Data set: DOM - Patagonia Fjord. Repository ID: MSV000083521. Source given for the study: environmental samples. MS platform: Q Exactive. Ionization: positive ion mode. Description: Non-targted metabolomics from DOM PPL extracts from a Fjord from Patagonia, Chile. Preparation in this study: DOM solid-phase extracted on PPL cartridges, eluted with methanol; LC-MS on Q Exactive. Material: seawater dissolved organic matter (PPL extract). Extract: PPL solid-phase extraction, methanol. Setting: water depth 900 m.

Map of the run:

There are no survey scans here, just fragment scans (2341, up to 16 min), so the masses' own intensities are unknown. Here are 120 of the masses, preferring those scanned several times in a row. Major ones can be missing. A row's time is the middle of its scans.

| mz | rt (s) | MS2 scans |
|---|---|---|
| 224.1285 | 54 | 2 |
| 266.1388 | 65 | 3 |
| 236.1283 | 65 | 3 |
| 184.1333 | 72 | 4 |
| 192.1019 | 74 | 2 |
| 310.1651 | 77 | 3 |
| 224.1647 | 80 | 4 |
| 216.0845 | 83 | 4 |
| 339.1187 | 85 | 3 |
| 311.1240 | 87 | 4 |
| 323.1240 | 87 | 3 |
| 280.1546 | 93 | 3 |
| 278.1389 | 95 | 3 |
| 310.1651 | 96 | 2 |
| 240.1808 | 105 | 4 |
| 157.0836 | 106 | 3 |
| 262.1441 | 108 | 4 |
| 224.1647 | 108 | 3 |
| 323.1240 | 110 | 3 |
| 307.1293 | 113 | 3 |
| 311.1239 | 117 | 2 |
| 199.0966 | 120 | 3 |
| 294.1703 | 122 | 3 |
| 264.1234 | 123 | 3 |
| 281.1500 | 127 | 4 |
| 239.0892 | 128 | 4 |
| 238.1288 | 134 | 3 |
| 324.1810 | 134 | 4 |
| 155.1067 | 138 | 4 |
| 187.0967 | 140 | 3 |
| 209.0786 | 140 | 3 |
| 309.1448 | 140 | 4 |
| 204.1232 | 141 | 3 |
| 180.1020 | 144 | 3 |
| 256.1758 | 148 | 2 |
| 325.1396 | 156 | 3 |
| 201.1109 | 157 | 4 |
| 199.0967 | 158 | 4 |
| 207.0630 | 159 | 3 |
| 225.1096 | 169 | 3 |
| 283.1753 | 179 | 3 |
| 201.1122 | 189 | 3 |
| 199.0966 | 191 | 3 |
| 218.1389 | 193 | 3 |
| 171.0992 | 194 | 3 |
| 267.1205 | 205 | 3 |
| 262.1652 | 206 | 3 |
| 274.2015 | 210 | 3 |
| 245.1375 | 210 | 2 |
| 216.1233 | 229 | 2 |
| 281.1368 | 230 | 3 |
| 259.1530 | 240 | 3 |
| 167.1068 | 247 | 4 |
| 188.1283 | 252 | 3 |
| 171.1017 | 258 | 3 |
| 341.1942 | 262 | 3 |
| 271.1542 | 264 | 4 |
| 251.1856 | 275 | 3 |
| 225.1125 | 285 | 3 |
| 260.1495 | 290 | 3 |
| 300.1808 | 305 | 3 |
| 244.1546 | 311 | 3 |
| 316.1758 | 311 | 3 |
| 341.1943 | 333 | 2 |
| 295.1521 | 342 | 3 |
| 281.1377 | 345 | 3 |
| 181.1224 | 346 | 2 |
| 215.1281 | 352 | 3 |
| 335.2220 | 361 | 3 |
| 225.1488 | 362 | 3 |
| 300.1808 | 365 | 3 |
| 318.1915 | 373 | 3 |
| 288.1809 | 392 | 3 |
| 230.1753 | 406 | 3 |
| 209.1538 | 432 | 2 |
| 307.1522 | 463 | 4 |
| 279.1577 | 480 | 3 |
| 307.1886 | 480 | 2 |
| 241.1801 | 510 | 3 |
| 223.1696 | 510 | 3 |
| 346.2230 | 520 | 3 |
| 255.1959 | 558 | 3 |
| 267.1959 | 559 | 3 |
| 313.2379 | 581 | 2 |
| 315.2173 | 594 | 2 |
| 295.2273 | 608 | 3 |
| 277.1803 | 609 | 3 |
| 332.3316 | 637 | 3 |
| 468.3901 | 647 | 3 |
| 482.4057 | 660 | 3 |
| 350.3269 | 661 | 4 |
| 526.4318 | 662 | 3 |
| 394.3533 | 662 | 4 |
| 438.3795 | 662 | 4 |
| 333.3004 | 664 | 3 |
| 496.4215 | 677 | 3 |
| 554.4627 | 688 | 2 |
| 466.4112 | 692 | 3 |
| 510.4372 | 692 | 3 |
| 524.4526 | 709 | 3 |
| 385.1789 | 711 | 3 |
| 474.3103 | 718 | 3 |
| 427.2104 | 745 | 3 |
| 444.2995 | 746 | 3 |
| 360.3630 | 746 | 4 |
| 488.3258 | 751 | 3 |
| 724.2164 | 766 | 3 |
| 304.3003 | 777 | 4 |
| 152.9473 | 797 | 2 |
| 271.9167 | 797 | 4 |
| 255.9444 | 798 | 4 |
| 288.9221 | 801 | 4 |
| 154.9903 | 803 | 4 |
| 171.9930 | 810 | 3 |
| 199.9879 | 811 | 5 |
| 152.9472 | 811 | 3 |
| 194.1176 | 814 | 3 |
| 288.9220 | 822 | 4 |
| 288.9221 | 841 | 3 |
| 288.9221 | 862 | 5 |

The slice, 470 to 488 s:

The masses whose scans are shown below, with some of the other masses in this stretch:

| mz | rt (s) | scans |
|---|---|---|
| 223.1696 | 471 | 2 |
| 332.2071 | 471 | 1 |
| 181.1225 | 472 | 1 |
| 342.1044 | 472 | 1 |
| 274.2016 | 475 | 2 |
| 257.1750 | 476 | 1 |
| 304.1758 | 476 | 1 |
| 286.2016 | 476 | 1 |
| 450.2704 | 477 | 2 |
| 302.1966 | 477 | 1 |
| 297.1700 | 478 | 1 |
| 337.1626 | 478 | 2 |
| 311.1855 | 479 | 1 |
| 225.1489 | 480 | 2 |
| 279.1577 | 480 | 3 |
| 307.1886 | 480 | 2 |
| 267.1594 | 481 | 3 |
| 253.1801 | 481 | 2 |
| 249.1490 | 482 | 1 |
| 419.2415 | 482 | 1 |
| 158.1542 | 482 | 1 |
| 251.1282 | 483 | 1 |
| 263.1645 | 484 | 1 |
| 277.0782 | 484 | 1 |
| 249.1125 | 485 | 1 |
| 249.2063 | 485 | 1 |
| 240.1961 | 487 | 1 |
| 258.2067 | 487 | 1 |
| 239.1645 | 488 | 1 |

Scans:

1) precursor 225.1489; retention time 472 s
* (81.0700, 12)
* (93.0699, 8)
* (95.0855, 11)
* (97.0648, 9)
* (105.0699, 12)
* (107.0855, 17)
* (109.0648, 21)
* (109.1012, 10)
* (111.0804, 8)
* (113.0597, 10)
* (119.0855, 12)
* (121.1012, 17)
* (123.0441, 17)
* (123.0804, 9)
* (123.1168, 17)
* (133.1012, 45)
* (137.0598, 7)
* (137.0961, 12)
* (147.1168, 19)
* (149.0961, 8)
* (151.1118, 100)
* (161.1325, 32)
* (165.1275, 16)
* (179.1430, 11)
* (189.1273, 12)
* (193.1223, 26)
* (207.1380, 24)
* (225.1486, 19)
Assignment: Likely formula C13H20O3 ([M+H]+, ion C13H21O3+).
Candidates for C13H20O3 [M+H]+, with the chance of each: 0.22 Methyl jasmonate, CCC=CCC1C(=O)CCC1CC(=O)OC | 0.78 none of these
Fragment ions: 225.1486 = precursor | 207.1380 = C13H19O2+ (H2O lost) | 193.1223 = C12H17O2+ (CH4O lost) | 189.1273 = C13H17O+ (2 H2O lost) | 179.1430 = C12H19O+ (CH2O2 lost) | 165.1275 = C11H17O+ (C2H4O2 lost) | 161.1325 = C12H17+ (CH2O2 + H2O lost) | 151.1118 = C10H15O+ (C3H6O2 lost) | 149.0961 = C10H13O+ (C3H8O2 lost) | 147.1168 = C11H15+ (C2H6O3 lost) | 137.0961 = C9H13O+ (C4H8O2 lost) | 137.0598 = C8H9O2+ (C5H12O lost) | 123.1168 = C9H15+ (C4H6O3 lost) | 123.0441 = C7H7O2+ (C6H14O lost) | 119.0855 = C9H11+ (C4H10O3 lost) | 113.0597 = C6H9O2+ (C7H12O lost) | 111.0804 = C7H11O+ (C6H10O2 lost) | 109.1012 = C8H13+ (C5H8O3 lost) | 109.0648 = C7H9O+ (C6H12O2 lost) | 107.0855 = C8H11+ (C5H10O3 lost) | 105.0699 = C8H9+ (C5H12O3 lost) | 97.0648 = C6H9O+ (C7H12O2 lost) | 95.0855 = C7H11+ (C6H10O3 lost) | 93.0699 = C7H9+ (C6H12O3 lost) | 81.0700 = C6H9+ (C7H12O3 lost)

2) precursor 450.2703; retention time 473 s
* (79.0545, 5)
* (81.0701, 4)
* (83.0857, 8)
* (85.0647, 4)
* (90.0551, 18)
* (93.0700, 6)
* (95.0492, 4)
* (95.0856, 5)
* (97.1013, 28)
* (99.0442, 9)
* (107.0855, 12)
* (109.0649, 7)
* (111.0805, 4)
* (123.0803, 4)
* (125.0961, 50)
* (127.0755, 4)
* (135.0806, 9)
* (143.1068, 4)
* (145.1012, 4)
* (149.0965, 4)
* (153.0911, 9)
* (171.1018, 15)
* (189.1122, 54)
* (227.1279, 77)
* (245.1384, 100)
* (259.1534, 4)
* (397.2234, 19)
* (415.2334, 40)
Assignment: Best ion formula, uncertain: C21H40NO9+.
Fragment ions: 415.2334 = C21H35O8+ (H2O + NH3 lost) | 397.2234 = C21H33O7+ (2 H2O + NH3 lost) | 259.1534 = C13H23O5+ (C8H17NO4 lost) | 245.1384 = C12H21O5+ | 227.1279 = C12H19O4+ | 189.1122 = C9H17O4+ | 171.1018 = C9H15O3+ | 153.0911 = C9H13O2+ | 149.0965 = C10H13O+ | 143.1068 = C8H15O2+ | 125.0961 = C8H13O+ | 111.0805 = C7H11O+ | 109.0649 = C7H9O+ | 107.0855 = C8H11+ | 99.0442 = C5H7O2+ | 97.1013 = C7H13+ | 95.0856 = C7H11+ | 93.0700 = C7H9+ | 83.0857 = C6H11+ | 81.0701 = C6H9+ | 79.0545 = C6H7+

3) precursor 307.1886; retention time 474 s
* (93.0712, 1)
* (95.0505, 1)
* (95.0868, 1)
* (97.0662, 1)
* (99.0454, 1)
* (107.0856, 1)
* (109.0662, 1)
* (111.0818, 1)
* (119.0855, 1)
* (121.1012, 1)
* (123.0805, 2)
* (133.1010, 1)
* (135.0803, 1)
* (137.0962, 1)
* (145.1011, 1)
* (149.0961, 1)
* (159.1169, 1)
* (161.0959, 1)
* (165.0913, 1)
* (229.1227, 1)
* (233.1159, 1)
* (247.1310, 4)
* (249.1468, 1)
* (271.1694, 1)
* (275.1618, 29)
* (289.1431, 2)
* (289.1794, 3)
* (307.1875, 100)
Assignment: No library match. Formula: undetermined. Losses from the precursor: CH4O to 275.1618.

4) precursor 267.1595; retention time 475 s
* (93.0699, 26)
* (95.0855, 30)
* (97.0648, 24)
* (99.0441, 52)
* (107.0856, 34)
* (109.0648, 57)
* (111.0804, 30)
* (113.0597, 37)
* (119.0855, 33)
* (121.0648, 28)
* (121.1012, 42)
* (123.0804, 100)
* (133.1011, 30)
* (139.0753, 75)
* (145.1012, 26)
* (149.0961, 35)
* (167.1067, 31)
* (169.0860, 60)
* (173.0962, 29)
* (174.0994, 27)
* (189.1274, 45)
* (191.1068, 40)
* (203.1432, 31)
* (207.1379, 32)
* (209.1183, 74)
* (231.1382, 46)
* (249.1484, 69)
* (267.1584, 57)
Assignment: Composition C15H23O4+; not identified further.
Candidates, with the chance of each: 0.06 CC1=COC2OC3(C)CCC4C(C)CCC1C24OO3 as [M+H]+ | 0.05 Dihydroartemisinin, CC1CCC2C(C)C(O)OC3OC4(C)CCC1C32OO4 as [M+H-H2O]+ | 0.89 none of these
Fragment ions: 267.1584 = precursor | 249.1484 = C15H21O3+ (H2O lost) | 231.1382 = C15H19O2+ (2 H2O lost) | 209.1183 = C12H17O3+ (C3H6O lost) | 207.1379 = C13H19O2+ (C2H4O2 lost) | 203.1432 = C14H19O+ (CH2O2 + H2O lost) | 191.1068 = C12H15O2+ (C3H8O2 lost) | 189.1274 = C13H17O+ (C2H6O3 lost) | 173.0962 = C12H13O+ | 169.0860 = C9H13O3+ (C6H10O lost) | 167.1067 = C10H15O2+ (C5H8O2 lost) | 149.0961 = C10H13O+ (C5H10O3 lost) | 145.1012 = C11H13+ (C4H10O4 lost) | 139.0753 = C8H11O2+ (C7H12O2 lost) | 121.0648 = C8H9O+ (C7H14O3 lost) | 119.0855 = C9H11+ (C6H12O4 lost) | 113.0597 = C6H9O2+ (C9H14O2 lost) | 111.0804 = C7H11O+ (C8H12O3 lost) | 109.0648 = C7H9O+ (C8H14O3 lost) | 107.0856 = C8H11+ (C7H12O4 lost) | 99.0441 = C5H7O2+ (C10H16O2 lost) | 97.0648 = C6H9O+ (C9H14O3 lost) | 95.0855 = C7H11+ (C8H12O4 lost) | 93.0699 = C7H9+ (C8H14O4 lost)

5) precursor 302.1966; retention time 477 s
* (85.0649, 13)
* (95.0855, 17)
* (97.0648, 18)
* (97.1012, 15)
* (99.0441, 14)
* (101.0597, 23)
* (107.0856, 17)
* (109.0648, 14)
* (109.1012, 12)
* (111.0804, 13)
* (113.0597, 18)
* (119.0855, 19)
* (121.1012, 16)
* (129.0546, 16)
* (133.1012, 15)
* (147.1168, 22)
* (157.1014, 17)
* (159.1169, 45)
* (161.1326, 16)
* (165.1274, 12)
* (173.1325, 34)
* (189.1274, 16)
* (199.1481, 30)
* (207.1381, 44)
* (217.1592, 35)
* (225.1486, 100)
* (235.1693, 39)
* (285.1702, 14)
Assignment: Composition C15H28NO5+; not identified further.
Fragment ions: 285.1702 = C15H25O5+ (NH3 lost) | 225.1486 = C13H21O3+ (C2H7NO2 lost) | 207.1381 = C13H19O2+ | 189.1274 = C13H17O+ | 173.1325 = C13H17+ | 165.1274 = C11H17O+ (C4H11NO4 lost) | 161.1326 = C12H17+ | 159.1169 = C12H15+ | 157.1014 = C12H13+ | 147.1168 = C11H15+ | 129.0546 = C6H9O3+ (C9H19NO2 lost) | 119.0855 = C9H11+ | 113.0597 = C6H9O2+ (C9H19NO3 lost) | 111.0804 = C7H11O+ (C8H17NO4 lost) | 109.1012 = C8H13+ (C7H15NO5 lost) | 109.0648 = C7H9O+ (C8H19NO4 lost) | 107.0856 = C8H11+ (C7H17NO5 lost) | 101.0597 = C5H9O2+ | 99.0441 = C5H7O2+ | 97.1012 = C7H13+ | 97.0648 = C6H9O+ | 95.0855 = C7H11+ | 85.0649 = C5H9O+

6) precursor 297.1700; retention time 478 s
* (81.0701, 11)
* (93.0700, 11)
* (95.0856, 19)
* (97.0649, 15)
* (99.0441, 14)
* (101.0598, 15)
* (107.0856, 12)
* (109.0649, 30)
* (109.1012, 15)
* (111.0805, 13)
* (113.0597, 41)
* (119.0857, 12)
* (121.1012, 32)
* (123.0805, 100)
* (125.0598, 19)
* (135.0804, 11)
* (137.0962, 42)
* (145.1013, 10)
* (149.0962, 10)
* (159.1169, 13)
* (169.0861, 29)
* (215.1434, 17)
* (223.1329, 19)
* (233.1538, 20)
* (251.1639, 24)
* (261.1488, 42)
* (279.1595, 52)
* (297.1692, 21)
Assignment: Composition C16H25O5+; not identified further.
Fragment ions: 297.1692 = precursor | 279.1595 = C16H23O4+ (H2O lost) | 261.1488 = C16H21O3+ (2 H2O lost) | 251.1639 = C15H23O3+ (CH2O2 lost) | 233.1538 = C15H21O2+ (CH2O2 + H2O lost) | 223.1329 = C13H19O3+ (C3H6O2 lost) | 215.1434 = C15H19O+ | 169.0861 = C9H13O3+ (C7H12O2 lost) | 159.1169 = C12H15+ (C4H10O5 lost) | 149.0962 = C10H13O+ (C6H12O4 lost) | 145.1013 = C11H13+ (C5H12O5 lost) | 137.0962 = C9H13O+ (C7H12O4 lost) | 125.0598 = C7H9O2+ (C9H16O3 lost) | 119.0857 = C9H11+ (C7H14O5 lost) | 113.0597 = C6H9O2+ (C10H16O3 lost) | 111.0805 = C7H11O+ (C9H14O4 lost) | 109.1012 = C8H13+ (C8H12O5 lost) | 109.0649 = C7H9O+ (C9H16O4 lost) | 107.0856 = C8H11+ (C8H14O5 lost) | 101.0598 = C5H9O2+ (C11H16O3 lost) | 99.0441 = C5H7O2+ (C11H18O3 lost) | 97.0649 = C6H9O+ | 95.0856 = C7H11+ | 93.0700 = C7H9+ | 81.0701 = C6H9+

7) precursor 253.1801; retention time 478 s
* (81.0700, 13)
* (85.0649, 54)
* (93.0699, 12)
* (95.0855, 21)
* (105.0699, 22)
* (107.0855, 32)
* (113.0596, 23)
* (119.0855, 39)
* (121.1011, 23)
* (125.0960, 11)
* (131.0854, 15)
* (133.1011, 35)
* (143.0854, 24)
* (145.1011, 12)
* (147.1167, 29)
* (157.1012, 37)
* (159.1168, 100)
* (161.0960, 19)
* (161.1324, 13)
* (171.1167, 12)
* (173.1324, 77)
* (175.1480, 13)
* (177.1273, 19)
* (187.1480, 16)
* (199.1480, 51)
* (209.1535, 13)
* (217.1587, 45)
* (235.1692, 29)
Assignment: Composition C15H25O3+; not identified further.
Fragment ions: 235.1692 = C15H23O2+ (H2O lost) | 217.1587 = C15H21O+ (2 H2O lost) | 209.1535 = C13H21O2+ (C2H4O lost) | 199.1480 = C15H19+ (3 H2O lost) | 187.1480 = C14H19+ | 177.1273 = C12H17O+ (C3H8O2 lost) | 175.1480 = C13H19+ (C2H6O3 lost) | 173.1324 = C13H17+ | 171.1167 = C13H15+ | 161.1324 = C12H17+ (C3H8O3 lost) | 159.1168 = C12H15+ | 157.1012 = C12H13+ | 147.1167 = C11H15+ (C4H10O3 lost) | 131.0854 = C10H11+ | 125.0960 = C8H13O+ (C7H12O2 lost) | 119.0855 = C9H11+ (C6H14O3 lost) | 113.0596 = C6H9O2+ (C9H16O lost) | 107.0855 = C8H11+ (C7H14O3 lost) | 105.0699 = C8H9+ (C7H16O3 lost) | 95.0855 = C7H11+ (C8H14O3 lost) | 93.0699 = C7H9+ (C8H16O3 lost) | 85.0649 = C5H9O+ (C10H16O2 lost) | 81.0700 = C6H9+ (C9H16O3 lost)

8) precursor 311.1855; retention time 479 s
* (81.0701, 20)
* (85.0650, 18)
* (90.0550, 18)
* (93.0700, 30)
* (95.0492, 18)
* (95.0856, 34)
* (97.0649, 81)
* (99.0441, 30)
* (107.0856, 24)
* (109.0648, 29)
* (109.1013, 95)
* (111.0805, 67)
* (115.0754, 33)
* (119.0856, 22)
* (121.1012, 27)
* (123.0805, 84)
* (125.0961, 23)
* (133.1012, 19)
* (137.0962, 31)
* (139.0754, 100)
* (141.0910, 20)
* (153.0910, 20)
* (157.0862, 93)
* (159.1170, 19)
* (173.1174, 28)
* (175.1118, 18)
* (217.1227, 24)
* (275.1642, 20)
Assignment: Composition C17H27O5+; not identified further.
Fragment ions: 275.1642 = C17H23O3+ (2 H2O lost) | 217.1227 = C14H17O2+ | 175.1118 = C12H15O+ (C5H12O4 lost) | 173.1174 = C9H17O3+ (C8H10O2 lost) | 159.1170 = C12H15+ (C5H12O5 lost) | 157.0862 = C8H13O3+ (C9H14O2 lost) | 153.0910 = C9H13O2+ (C8H14O3 lost) | 141.0910 = C8H13O2+ (C9H14O3 lost) | 139.0754 = C8H11O2+ (C9H16O3 lost) | 137.0962 = C9H13O+ (C8H14O4 lost) | 125.0961 = C8H13O+ (C9H14O4 lost) | 119.0856 = C9H11+ (C8H16O5 lost) | 115.0754 = C6H11O2+ (C11H16O3 lost) | 111.0805 = C7H11O+ | 109.1013 = C8H13+ | 109.0648 = C7H9O+ | 107.0856 = C8H11+ | 99.0441 = C5H7O2+ | 97.0649 = C6H9O+ | 95.0856 = C7H11+ | 95.0492 = C6H7O+ | 93.0700 = C7H9+ | 85.0650 = C5H9O+ | 81.0701 = C6H9+

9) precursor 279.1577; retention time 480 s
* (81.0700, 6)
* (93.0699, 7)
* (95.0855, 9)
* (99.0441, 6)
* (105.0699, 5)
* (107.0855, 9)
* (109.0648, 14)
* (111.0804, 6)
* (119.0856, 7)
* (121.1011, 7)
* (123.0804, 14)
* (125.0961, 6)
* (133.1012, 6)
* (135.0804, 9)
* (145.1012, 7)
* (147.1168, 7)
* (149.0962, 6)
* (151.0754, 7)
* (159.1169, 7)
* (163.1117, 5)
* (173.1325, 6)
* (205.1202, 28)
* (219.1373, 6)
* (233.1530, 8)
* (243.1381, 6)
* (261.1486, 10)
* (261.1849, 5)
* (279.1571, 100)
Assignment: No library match. Formula: undetermined. Losses from the precursor: CH2O2 to 233.1530, C2H4O2 to 219.1373. Low-mass fragments fit 173.1325 C13H17+, 163.1117 C11H15O+, 159.1169 C12H15+, 149.0962 C10H13O+, 147.1168 C11H15+, 145.1012 C11H13+, 125.0961 C8H13O+, 119.0856 C9H11+, 111.0804 C7H11O+, 109.0648 C7H9O+, 107.0855 C8H11+, 105.0699 C8H9+, 99.0441 C5H7O2+, 95.0855 C7H11+, 93.0699 C7H9+, 81.0700 C6H9+.

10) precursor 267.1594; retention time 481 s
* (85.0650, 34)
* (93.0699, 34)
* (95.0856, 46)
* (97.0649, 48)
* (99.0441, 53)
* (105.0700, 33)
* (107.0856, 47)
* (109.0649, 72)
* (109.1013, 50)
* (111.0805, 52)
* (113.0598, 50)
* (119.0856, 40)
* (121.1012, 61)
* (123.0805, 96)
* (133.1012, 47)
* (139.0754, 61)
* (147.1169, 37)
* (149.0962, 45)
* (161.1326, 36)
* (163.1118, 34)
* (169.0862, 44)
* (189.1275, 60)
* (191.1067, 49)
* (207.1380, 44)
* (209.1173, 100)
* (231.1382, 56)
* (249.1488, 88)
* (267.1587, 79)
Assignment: Composition C15H23O4+; not identified further.
Fragment ions: 267.1587 = precursor | 249.1488 = C15H21O3+ (H2O lost) | 231.1382 = C15H19O2+ (2 H2O lost) | 209.1173 = C12H17O3+ (C3H6O lost) | 207.1380 = C13H19O2+ (C2H4O2 lost) | 191.1067 = C12H15O2+ (C3H8O2 lost) | 189.1275 = C13H17O+ (C2H6O3 lost) | 169.0862 = C9H13O3+ (C6H10O lost) | 163.1118 = C11H15O+ (C4H8O3 lost) | 161.1326 = C12H17+ (C3H6O4 lost) | 149.0962 = C10H13O+ (C5H10O3 lost) | 147.1169 = C11H15+ (C4H8O4 lost) | 139.0754 = C8H11O2+ (C7H12O2 lost) | 119.0856 = C9H11+ (C6H12O4 lost) | 113.0598 = C6H9O2+ (C9H14O2 lost) | 111.0805 = C7H11O+ (C8H12O3 lost) | 109.1013 = C8H13+ (C7H10O4 lost) | 109.0649 = C7H9O+ (C8H14O3 lost) | 107.0856 = C8H11+ (C7H12O4 lost) | 105.0700 = C8H9+ (C7H14O4 lost) | 99.0441 = C5H7O2+ (C10H16O2 lost) | 97.0649 = C6H9O+ (C9H14O3 lost) | 95.0856 = C7H11+ (C8H12O4 lost) | 93.0699 = C7H9+ (C8H14O4 lost) | 85.0650 = C5H9O+ (C10H14O3 lost)

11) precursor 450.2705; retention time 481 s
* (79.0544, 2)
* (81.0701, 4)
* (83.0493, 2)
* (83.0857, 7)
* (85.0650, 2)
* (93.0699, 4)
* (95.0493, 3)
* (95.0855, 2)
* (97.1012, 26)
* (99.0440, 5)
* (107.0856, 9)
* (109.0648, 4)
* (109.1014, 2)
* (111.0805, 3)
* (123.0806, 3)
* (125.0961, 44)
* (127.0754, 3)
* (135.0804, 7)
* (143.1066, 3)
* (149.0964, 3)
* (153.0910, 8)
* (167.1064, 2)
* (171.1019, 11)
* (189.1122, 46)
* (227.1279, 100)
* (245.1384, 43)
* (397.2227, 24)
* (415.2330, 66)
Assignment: Best ion formula, uncertain: C21H40NO9+.
Fragment ions: 415.2330 = C21H35O8+ (H2O + NH3 lost) | 397.2227 = C21H33O7+ (2 H2O + NH3 lost) | 245.1384 = C12H21O5+ | 227.1279 = C12H19O4+ | 189.1122 = C9H17O4+ | 171.1019 = C9H15O3+ | 153.0910 = C9H13O2+ | 125.0961 = C8H13O+ | 107.0856 = C8H11+ | 99.0440 = C5H7O2+ | 97.1012 = C7H13+ | 93.0699 = C7H9+ | 83.0857 = C6H11+

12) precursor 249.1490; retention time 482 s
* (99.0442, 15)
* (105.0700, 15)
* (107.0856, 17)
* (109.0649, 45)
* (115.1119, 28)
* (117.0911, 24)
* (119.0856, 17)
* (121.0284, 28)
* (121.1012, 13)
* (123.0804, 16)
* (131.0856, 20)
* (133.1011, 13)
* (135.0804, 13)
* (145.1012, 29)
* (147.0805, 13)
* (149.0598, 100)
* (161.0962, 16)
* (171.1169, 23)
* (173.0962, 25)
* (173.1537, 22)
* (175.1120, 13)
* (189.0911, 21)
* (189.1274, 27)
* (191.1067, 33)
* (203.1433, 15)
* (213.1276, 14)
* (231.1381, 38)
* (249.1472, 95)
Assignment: Composition C15H21O3+; not identified further.
Fragment ions: 249.1472 = precursor | 231.1381 = C15H19O2+ (H2O lost) | 213.1276 = C15H17O+ (2 H2O lost) | 203.1433 = C14H19O+ (CH2O2 lost) | 191.1067 = C12H15O2+ (C3H6O lost) | 189.1274 = C13H17O+ (C2H4O2 lost) | 189.0911 = C12H13O2+ (C3H8O lost) | 175.1120 = C12H15O+ (C3H6O2 lost) | 173.0962 = C12H13O+ (C3H8O2 lost) | 171.1169 = C13H15+ (C2H6O3 lost) | 161.0962 = C11H13O+ (C4H8O2 lost) | 149.0598 = C9H9O2+ (C6H12O lost) | 147.0805 = C10H11O+ (C5H10O2 lost) | 145.1012 = C11H13+ (C4H8O3 lost) | 131.0856 = C10H11+ (C5H10O3 lost) | 121.0284 = C7H5O2+ (C8H16O lost) | 119.0856 = C9H11+ (C6H10O3 lost) | 117.0911 = C6H13O2+ (C9H8O lost) | 115.1119 = C7H15O+ (C8H6O2 lost) | 109.0649 = C7H9O+ (C8H12O2 lost) | 107.0856 = C8H11+ (C7H10O3 lost) | 105.0700 = C8H9+ (C7H12O3 lost) | 99.0442 = C5H7O2+ (C10H14O lost)

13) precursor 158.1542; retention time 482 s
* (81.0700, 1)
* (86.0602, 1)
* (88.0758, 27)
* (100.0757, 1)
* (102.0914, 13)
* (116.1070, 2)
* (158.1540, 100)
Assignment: Likely formula C9H19NO ([M+H]+, ion C9H20NO+).
Fragment ions: 158.1540 = precursor | 116.1070 = C6H14NO+ (C3H6 lost) | 102.0914 = C5H12NO+ (C4H8 lost) | 100.0757 = C5H10NO+ (C4H10 lost) | 88.0758 = C4H10NO+ (C5H10 lost)

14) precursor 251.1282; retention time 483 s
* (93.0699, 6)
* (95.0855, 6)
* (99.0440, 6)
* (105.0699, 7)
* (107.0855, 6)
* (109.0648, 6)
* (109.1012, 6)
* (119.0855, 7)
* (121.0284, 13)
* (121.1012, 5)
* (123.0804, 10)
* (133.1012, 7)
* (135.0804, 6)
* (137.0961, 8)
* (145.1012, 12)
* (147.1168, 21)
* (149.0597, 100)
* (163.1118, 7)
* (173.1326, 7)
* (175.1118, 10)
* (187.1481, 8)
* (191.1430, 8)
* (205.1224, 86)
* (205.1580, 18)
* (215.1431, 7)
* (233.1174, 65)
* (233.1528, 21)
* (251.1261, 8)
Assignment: Likely formula C14H18O4 ([M+H]+, ion C14H19O4+).
Candidates for C14H18O4 [M+H]+, with the chance of each: 0.25 5-(4-ethoxyphenyl)-3-methyl-5-oxopentanoic acid, CCOc1ccc(C(=O)CC(C)CC(=O)O)cc1 | 0.04 4-(4-ethoxyphenyl)-2,3-dimethyl-4-oxobutanoic acid, CCOc1ccc(C(=O)C(C)C(C)C(=O)O)cc1 | 0.03 6-(4-ethoxyphenyl)-6-oxohexanoic acid, CCOc1ccc(C(=O)CCCCC(=O)O)cc1 | 0.68 none of these
Fragment ions: 251.1261 = precursor | 233.1174 = C14H17O3+ (H2O lost) | 205.1224 = C13H17O2+ (CH2O2 lost) | 175.1118 = C12H15O+ (C2H4O3 lost) | 173.1326 = C13H17+ (CH2O4 lost) | 163.1118 = C11H15O+ (C3H4O3 lost) | 149.0597 = C9H9O2+ (C5H10O2 lost) | 147.1168 = C11H15+ (C3H4O4 lost) | 145.1012 = C11H13+ (C3H6O4 lost) | 137.0961 = C9H13O+ (C5H6O3 lost) | 121.0284 = C7H5O2+ (C7H14O2 lost) | 119.0855 = C9H11+ (C5H8O4 lost) | 109.1012 = C8H13+ (C6H6O4 lost) | 109.0648 = C7H9O+ (C7H10O3 lost) | 107.0855 = C8H11+ (C6H8O4 lost) | 105.0699 = C8H9+ (C6H10O4 lost) | 99.0440 = C5H7O2+ (C9H12O2 lost) | 95.0855 = C7H11+ (C7H8O4 lost) | 93.0699 = C7H9+ (C7H10O4 lost)

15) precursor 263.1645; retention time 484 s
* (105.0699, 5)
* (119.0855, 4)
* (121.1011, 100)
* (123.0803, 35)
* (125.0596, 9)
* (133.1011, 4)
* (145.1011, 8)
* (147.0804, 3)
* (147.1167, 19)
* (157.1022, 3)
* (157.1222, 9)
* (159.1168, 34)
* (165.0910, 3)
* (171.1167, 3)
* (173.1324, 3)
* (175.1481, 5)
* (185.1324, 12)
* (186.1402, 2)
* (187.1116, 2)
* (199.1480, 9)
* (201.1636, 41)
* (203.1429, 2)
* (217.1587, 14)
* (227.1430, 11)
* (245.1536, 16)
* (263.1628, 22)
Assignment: Composition C16H23O3+; not identified further.
Fragment ions: 263.1628 = precursor | 245.1536 = C16H21O2+ (H2O lost) | 227.1430 = C16H19O+ (2 H2O lost) | 217.1587 = C15H21O+ (CH2O2 lost) | 201.1636 = C15H21+ (CH2O3 lost) | 199.1480 = C15H19+ (CH2O2 + H2O lost) | 185.1324 = C14H17+ (C2H6O3 lost) | 175.1481 = C13H19+ (C3H4O3 lost) | 159.1168 = C12H15+ (C4H8O3 lost) | 157.1222 = C9H17O2+ (C7H6O lost) | 147.1167 = C11H15+ (C5H8O3 lost) | 145.1011 = C11H13+ (C5H10O3 lost) | 125.0596 = C7H9O2+ (C9H14O lost) | 105.0699 = C8H9+ (C8H14O3 lost)

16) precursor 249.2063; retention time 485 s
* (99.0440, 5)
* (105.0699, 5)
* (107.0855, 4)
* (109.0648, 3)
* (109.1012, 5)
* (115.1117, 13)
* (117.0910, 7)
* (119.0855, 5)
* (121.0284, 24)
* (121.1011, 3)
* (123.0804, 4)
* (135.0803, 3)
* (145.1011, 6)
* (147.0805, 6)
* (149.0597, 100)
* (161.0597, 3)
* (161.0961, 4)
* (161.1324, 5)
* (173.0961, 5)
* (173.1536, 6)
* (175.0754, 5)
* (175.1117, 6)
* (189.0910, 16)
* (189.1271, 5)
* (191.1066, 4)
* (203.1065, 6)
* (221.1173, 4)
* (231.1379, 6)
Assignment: Likely formula C13H28O4 ([M+H]+, ion C13H29O4+). Some main peaks are unassigned, so the spectrum may be mixed.

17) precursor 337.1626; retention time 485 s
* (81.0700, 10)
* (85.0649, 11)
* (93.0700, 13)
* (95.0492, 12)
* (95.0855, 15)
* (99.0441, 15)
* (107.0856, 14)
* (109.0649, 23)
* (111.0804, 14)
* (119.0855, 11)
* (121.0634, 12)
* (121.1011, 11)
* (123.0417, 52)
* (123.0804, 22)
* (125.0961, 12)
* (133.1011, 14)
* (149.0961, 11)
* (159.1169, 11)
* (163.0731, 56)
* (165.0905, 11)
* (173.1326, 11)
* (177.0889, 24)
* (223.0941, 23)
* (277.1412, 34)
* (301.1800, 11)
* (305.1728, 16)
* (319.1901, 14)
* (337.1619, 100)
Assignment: Likely formula C16H26O6 ([M+Na]+, ion C16H26NaO6+).
Fragment ions: 337.1619 = precursor | 277.1412 = C14H22NaO4+ (C2H4O2 lost) | 223.0941 = C10H16NaO4+ (C6H10O2 lost) | 177.0889 = C9H14NaO2+ (C7H12O4 lost) | 173.1326 = C13H17+ | 165.0905 = C10H13O2+ (C6H13NaO4 lost) | 163.0731 = C8H12NaO2+ (C8H14O4 lost) | 159.1169 = C12H15+ | 149.0961 = C10H13O+ (C6H13NaO5 lost) | 125.0961 = C8H13O+ | 123.0417 = C5H8NaO2+ | 121.0634 = C6H10NaO+ | 119.0855 = C9H11+ | 111.0804 = C7H11O+ | 109.0649 = C7H9O+ | 107.0856 = C8H11+ | 99.0441 = C5H7O2+ | 95.0855 = C7H11+ | 95.0492 = C6H7O+ | 93.0700 = C7H9+ | 85.0649 = C5H9O+ | 81.0700 = C6H9+

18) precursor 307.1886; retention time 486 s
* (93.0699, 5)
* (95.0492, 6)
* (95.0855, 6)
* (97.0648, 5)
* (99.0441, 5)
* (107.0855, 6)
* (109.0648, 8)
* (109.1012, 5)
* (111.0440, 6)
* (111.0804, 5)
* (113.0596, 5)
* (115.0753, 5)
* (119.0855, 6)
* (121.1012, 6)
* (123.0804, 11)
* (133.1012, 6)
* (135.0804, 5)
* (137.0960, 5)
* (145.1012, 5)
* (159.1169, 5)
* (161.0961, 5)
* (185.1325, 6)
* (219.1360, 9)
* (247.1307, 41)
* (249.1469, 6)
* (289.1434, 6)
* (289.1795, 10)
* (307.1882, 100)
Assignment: Best ion formula, uncertain: C16H28NaO4+. This ion alone may not settle the call.
Fragment ions: 307.1882 = precursor | 249.1469 = C13H22NaO3+ (C3H6O lost) | 247.1307 = C13H20NaO3+ (C3H8O lost) | 219.1360 = C12H20NaO2+ (C4H8O2 lost) | 185.1325 = C14H17+ | 161.0961 = C11H13O+ | 159.1169 = C12H15+ | 145.1012 = C11H13+ | 137.0960 = C9H13O+ (C7H15NaO3 lost) | 119.0855 = C9H11+ | 115.0753 = C6H11O2+ (C10H17NaO2 lost) | 113.0596 = C6H9O2+ (C10H19NaO2 lost) | 111.0804 = C7H11O+ (C9H17NaO3 lost) | 111.0440 = C6H7O2+ (C10H21NaO2 lost) | 109.1012 = C8H13+ (C8H15NaO4 lost) | 109.0648 = C7H9O+ (C9H19NaO3 lost) | 107.0855 = C8H11+ | 99.0441 = C5H7O2+ | 97.0648 = C6H9O+ | 95.0855 = C7H11+ | 95.0492 = C6H7O+ | 93.0699 = C7H9+

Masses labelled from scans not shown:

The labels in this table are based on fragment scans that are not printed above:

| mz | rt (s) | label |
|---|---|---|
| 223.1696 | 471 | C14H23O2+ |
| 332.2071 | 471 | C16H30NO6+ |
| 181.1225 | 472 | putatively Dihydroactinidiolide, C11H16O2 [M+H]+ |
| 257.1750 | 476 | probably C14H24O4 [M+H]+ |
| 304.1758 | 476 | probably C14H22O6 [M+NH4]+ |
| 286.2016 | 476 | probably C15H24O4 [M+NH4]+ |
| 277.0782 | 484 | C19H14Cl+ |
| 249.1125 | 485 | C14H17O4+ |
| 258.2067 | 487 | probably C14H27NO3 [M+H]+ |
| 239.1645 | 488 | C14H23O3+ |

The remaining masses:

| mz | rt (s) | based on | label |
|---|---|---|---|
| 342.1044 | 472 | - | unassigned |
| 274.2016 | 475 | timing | probably [M+NH4]+ of the molecule that gives 257.1750 (C14H24O4) |
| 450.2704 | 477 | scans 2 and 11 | tentatively C21H40NO9+ |
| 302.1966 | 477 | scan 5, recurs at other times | C15H28NO5+ (perhaps background, or a peak's tail) |
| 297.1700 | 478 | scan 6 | C16H25O5+ |
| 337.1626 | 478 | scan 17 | probably C16H26O6 [M+Na]+ |
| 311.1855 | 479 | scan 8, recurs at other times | C17H27O5+ (perhaps background, or a peak's tail) |
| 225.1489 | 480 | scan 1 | probably C13H20O3 [M+H]+ |
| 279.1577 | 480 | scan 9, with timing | probably [M+Na]+ of the molecule that gives 257.1750 (C14H24O4) |
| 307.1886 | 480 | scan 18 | tentatively C16H28NaO4+ |
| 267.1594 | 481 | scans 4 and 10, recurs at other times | C15H23O4+ (perhaps background, or a peak's tail) |
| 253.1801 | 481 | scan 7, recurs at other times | C15H25O3+ (perhaps background, or a peak's tail) |
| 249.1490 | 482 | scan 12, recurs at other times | C15H21O3+ (perhaps background, or a peak's tail) |
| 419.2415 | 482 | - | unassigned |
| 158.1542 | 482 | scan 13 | probably C9H19NO [M+H]+ |
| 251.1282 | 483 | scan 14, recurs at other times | probably C14H18O4 [M+H]+ (perhaps background, or a peak's tail) |
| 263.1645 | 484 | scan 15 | C16H23O3+ |
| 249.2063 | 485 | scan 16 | probably C13H28O4 [M+H]+ (the spectrum may be mixed) |
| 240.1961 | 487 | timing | probably [M+H-H2O]+ of the molecule that gives 258.2067 (C14H27NO3) |

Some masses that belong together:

- At 476 s, 3 masses probably come from one molecule, C14H24O4: 257.1750 [M+H]+, 279.1577 [M+Na]+ and 274.2016 [M+NH4]+.
- At 487 s, 2 masses probably come from one molecule, C14H27NO3: 258.2067 [M+H]+ and 240.1961 [M+H-H2O]+.